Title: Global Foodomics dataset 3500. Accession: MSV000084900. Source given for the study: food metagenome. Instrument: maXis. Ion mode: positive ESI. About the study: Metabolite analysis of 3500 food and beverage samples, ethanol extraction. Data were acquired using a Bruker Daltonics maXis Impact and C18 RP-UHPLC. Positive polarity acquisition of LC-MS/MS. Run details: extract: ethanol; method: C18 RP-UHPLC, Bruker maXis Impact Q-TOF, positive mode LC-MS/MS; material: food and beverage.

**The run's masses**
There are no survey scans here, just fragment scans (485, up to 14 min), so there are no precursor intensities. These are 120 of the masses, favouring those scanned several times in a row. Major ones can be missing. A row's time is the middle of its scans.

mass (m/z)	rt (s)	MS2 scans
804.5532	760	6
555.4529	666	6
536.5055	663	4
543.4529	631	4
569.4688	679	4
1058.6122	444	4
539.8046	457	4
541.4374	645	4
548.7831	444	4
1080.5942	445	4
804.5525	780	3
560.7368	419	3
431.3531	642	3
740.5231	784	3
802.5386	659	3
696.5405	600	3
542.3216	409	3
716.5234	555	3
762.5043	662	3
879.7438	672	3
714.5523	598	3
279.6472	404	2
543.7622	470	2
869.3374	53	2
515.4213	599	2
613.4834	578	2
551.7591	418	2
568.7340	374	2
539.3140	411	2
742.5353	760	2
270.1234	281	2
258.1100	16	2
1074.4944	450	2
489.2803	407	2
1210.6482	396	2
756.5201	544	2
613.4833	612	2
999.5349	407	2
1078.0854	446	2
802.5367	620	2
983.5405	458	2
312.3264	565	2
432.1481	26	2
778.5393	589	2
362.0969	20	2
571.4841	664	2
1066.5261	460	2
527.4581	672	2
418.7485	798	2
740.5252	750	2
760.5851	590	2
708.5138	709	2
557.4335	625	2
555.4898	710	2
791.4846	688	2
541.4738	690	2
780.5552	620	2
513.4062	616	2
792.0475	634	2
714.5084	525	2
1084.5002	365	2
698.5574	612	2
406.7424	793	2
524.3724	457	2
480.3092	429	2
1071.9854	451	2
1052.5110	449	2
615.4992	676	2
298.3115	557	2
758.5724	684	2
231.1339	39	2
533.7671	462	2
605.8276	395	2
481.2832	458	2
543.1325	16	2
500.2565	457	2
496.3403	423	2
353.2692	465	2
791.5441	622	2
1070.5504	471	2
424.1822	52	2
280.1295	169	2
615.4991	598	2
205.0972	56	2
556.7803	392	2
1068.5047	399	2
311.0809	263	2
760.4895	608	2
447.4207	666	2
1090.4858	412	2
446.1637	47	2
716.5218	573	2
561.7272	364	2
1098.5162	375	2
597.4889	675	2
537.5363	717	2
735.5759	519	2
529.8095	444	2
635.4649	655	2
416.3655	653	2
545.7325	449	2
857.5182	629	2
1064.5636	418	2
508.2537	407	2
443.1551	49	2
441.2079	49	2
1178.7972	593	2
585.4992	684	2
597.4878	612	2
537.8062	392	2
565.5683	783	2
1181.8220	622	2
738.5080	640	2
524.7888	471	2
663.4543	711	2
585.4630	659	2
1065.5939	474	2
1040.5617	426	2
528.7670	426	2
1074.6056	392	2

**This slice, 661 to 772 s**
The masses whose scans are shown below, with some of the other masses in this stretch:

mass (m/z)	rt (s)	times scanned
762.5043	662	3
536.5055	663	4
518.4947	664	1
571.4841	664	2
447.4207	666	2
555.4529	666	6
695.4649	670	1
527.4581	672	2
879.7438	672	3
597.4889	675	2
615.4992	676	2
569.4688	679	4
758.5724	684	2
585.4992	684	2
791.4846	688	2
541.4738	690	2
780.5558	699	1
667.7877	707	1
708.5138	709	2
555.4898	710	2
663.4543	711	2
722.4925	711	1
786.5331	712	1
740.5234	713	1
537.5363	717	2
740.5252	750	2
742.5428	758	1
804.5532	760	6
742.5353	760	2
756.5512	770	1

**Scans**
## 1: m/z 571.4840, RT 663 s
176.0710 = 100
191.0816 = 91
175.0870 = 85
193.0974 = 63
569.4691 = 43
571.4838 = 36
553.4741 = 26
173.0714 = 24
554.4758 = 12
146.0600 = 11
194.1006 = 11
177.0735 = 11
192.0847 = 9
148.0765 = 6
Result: Ion C36H63N2O3+, likely [M+H]+ of C36H62N2O3; structure open. Estimated probability 0.82.
Peak formulas, by exact mass: 146.0600 = C9H8NO+; 148.0765 = C9H10NO+; 173.0714 = C10H9N2O+; 175.0870 = C10H11N2O+; 176.0710 = C10H10NO2+; 191.0816 = C10H11N2O2+; 193.0974 = C10H13N2O2+; 553.4741 = C36H61N2O2+ loss of H2O; 571.4838 = precursor
Ranked candidates for C36H62N2O3 [M+H]+: CCCCCCCCCCCCCCCCCCCCCCCCCC(=O)NCCc1c[nH]c2ccc(O)c(O)c12 (in silico): 11%; CCCCCCCCCCCCCCCCCCCCCCCCCC(=O)NCCc1c[nH]c2cc(O)c(O)cc12 (in silico): 8%; CCCCCCCCCCCCCCCCCCCCCCCCCC(=O)NCCc1c[nH]c2c(O)cc(O)cc12 (in silico): 3%; something else: 78%

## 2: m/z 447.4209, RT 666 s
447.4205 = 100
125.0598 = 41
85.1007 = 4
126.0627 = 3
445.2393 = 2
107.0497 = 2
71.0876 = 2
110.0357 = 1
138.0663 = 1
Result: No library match. Ranked ion formulas (unconfirmed): C30H55O2+, score 0.71. If C30H55O2+: fragments: 125.0598 C7H9O2+, 107.0497 C7H7O+, 85.1007 C6H13+.

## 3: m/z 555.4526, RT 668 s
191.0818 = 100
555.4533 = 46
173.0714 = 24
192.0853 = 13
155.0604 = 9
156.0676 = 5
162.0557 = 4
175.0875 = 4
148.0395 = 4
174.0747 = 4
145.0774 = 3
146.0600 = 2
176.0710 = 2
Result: Ion formula probably C35H59N2O3+. Estimated probability 0.67.
Peak formulas, by exact mass: 148.0395 = C8H6NO2+; 155.0604 = C10H7N2+; 162.0557 = C9H8NO2+; 173.0714 = C10H9N2O+; 175.0875 = C10H11N2O+; 191.0818 = C10H11N2O2+; 555.4533 = precursor

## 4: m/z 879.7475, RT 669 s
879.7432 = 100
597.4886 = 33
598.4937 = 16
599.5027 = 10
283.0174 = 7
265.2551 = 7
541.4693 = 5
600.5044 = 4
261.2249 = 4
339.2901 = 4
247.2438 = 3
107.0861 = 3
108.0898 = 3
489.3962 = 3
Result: Ion formula probably C57H99O6+.
Peak formulas, by exact mass: 107.0861 = C8H11+; 339.2901 = C21H39O3+; 489.3962 = C31H53O4+; 597.4886 = C39H65O4+; 599.5027 = C39H67O4+; 879.7432 = precursor

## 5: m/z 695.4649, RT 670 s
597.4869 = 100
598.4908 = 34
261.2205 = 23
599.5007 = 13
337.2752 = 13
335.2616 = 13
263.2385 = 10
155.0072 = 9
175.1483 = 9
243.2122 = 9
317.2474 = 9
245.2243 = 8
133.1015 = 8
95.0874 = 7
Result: Ion C39H68O8P+, likely [M+H]+ of C39H67O8P; structure open. Estimated probability 0.95. Class: Glycerophospholipids.
Peak formulas, by exact mass: 133.1015 = C10H13+; 175.1483 = C13H19+; 317.2474 = C21H33O2+; 337.2752 = C21H37O3+; 597.4869 = C39H65O4+ loss of H3PO4

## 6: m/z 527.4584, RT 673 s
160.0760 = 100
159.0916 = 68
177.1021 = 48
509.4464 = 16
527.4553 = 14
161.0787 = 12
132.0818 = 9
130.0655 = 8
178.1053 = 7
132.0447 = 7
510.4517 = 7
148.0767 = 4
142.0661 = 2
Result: C34H58N2O2, [M+H]+: N-lignoceroyl-5-hydroxytryptamide or an isomer (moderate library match). CCCCCCCCCCCCCCCCCCCCCCCC(=O)NCCc1c[nH]c2ccc(O)cc12 Chain, branch and double-bond positions are not determined.
Peak formulas, by exact mass: 132.0818 = C9H10N+; 160.0760 = C10H10NO+; 177.1021 = C10H13N2O+; 527.4553 = precursor

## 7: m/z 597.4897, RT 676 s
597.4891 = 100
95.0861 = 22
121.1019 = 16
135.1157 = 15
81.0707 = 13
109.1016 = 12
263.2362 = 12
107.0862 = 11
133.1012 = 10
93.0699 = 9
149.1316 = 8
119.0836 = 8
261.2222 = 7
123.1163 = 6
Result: Ion formula probably C39H65O4+.
Peak formulas, by exact mass: 81.0707 = C6H9+; 93.0699 = C7H9+; 95.0861 = C7H11+; 107.0862 = C8H11+; 109.1016 = C8H13+; 121.1019 = C9H13+; 123.1163 = C9H15+; 133.1012 = C10H13+; 261.2222 = C18H29O+; 597.4891 = precursor

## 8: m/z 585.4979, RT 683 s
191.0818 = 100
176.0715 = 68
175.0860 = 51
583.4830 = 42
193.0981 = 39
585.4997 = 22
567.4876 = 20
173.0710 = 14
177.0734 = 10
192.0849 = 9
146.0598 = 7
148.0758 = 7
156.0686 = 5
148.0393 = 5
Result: Ion formula probably C37H65N2O3+. Estimated probability 0.60.
Peak formulas, by exact mass: 146.0598 = C9H8NO+; 148.0393 = C8H6NO2+; 148.0758 = C9H10NO+; 173.0710 = C10H9N2O+; 175.0860 = C10H11N2O+; 176.0715 = C10H10NO2+; 191.0818 = C10H11N2O2+; 193.0981 = C10H13N2O2+; 567.4876 = C37H63N2O2+ loss of H2O; 585.4997 = precursor
Ranked candidates for C37H64N2O3 [M+H]+: n-heptacosanoyl-4,5-dihydroxytryptamine, CCCCCCCCCCCCCCCCCCCCCCCCCCC(=O)NCCc1c[nH]c2ccc(O)c(O)c12: 19%; CCCCCCCCCCCCCCCCCCCCCCCCCCC(=O)NCCc1c[nH]c2cc(O)c(O)cc12 (in silico): 5%; something else: 76%

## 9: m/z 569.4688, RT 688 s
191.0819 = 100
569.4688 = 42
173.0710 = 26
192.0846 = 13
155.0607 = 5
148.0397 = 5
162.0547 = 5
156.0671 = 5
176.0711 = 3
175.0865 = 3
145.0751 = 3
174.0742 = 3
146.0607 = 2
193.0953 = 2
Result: Best formula C36H60N2O3 as [M+H]+; not identified further.
Peak formulas, by exact mass: 148.0397 = C8H6NO2+; 155.0607 = C10H7N2+; 162.0547 = C9H8NO2+; 173.0710 = C10H9N2O+; 191.0819 = C10H11N2O2+; 569.4688 = precursor

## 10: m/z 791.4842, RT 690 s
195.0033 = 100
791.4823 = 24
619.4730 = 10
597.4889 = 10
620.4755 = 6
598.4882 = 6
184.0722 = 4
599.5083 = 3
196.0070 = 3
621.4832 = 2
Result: Ion C42H73NaO10P+, likely [M+Na]+ of C42H73O10P; structure open. Estimated probability 0.96. Class: Glycerophospholipids.
Peak formulas, by exact mass: 195.0033 = C3H9NaO6P+; 597.4889 = C39H65O4+; 619.4730 = C41H63O4+; 791.4823 = precursor

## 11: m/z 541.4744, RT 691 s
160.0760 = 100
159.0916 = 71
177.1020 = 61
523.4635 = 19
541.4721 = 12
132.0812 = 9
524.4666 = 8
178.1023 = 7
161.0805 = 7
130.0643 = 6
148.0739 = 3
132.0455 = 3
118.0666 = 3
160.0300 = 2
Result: Level 2: C35H60N2O2 | [M+H]+ | CCCCCCCCCCCCCCCCCCCCCCCCC(=O)NCCc1c[nH]c2ccc(O)cc12 The spectrum does not place double bonds or branches.
Peak formulas, by exact mass: 130.0643 = C9H8N+; 132.0455 = C8H6NO+; 132.0812 = C9H10N+; 159.0916 = C10H11N2+; 160.0760 = C10H10NO+; 177.1020 = C10H13N2O+; 523.4635 = C35H59N2O+ loss of H2O; 541.4721 = precursor

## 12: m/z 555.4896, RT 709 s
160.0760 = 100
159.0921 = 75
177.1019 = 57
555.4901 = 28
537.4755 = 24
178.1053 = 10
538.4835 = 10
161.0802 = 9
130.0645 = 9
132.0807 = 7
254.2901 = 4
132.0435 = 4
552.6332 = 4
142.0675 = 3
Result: [M+H]+ of C36H62N2O2; probably N-[2-(5-hydroxy-1H-indol-3-yl)ethyl]hexacosanamide, CCCCCCCCCCCCCCCCCCCCCCCCCC(=O)NCCc1c[nH]c2ccc(O)cc12 or a near isomer. Estimated probability 0.77.
Peak formulas, by exact mass: 130.0645 = C9H8N+; 132.0807 = C9H10N+; 159.0921 = C10H11N2+; 160.0760 = C10H10NO+; 177.1019 = C10H13N2O+; 555.4901 = precursor

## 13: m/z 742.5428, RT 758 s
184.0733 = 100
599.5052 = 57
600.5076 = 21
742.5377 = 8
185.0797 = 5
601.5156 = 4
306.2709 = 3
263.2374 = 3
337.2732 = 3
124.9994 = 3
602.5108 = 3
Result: Ion formula probably C41H77NO8P+.
Peak formulas, by exact mass: 184.0733 = C5H15NO4P+; 599.5052 = C39H67O4+; 742.5377 = precursor

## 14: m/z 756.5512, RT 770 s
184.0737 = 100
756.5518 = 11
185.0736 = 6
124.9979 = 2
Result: Ion C42H79NO8P+, likely [M+H]+ of C42H78NO8P; structure open. Estimated probability 0.98. Class: Glycerophospholipids.
Peak formulas, by exact mass: 184.0737 = C5H15NO4P+; 756.5518 = precursor

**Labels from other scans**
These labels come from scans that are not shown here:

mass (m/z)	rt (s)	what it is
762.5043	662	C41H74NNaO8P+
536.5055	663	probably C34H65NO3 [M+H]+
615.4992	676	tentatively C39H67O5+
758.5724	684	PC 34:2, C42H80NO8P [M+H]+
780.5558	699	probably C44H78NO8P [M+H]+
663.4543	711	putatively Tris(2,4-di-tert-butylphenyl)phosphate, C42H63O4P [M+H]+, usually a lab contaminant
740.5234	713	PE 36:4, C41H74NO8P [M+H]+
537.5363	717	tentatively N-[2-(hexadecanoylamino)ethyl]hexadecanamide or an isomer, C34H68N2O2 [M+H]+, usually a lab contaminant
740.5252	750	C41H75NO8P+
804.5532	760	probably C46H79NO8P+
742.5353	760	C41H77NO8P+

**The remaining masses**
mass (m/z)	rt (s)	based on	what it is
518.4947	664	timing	probably [M+H-H2O]+ of the molecule that gives 536.5055 (C34H65NO3)
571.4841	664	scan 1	probably C36H62N2O3 [M+H]+
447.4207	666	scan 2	unassigned
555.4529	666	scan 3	tentatively C35H59N2O3+
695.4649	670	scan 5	probably C39H67O8P [M+H]+
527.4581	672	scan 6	tentatively N-lignoceroyl-5-hydroxytryptamide or an isomer, C34H58N2O2 [M+H]+
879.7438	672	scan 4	tentatively C57H99O6+
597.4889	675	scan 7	tentatively C39H65O4+
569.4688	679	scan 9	probably C36H60N2O3 [M+H]+
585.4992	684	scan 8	tentatively C37H65N2O3+
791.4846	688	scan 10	probably C42H73O10P [M+Na]+
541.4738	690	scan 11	putatively CCCCCCCCCCCCCCCCCCCCCCCCC(=O)NCCc1c[nH]c2ccc(O)cc12 or an isomer, C35H60N2O2 [M+H]+
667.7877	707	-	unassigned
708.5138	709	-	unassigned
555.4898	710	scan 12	likely N-[2-(5-hydroxy-1H-indol-3-yl)ethyl]hexacosanamide or an isomer, C36H62N2O2 [M+H]+
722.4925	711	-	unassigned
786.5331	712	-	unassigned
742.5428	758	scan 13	tentatively C41H77NO8P+
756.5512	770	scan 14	probably C42H78NO8P [M+H]+

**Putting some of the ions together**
- At 663 s, 2 masses probably come from one molecule, C34H65NO3: 536.5055 [M+H]+ and 518.4947 [M+H-H2O]+.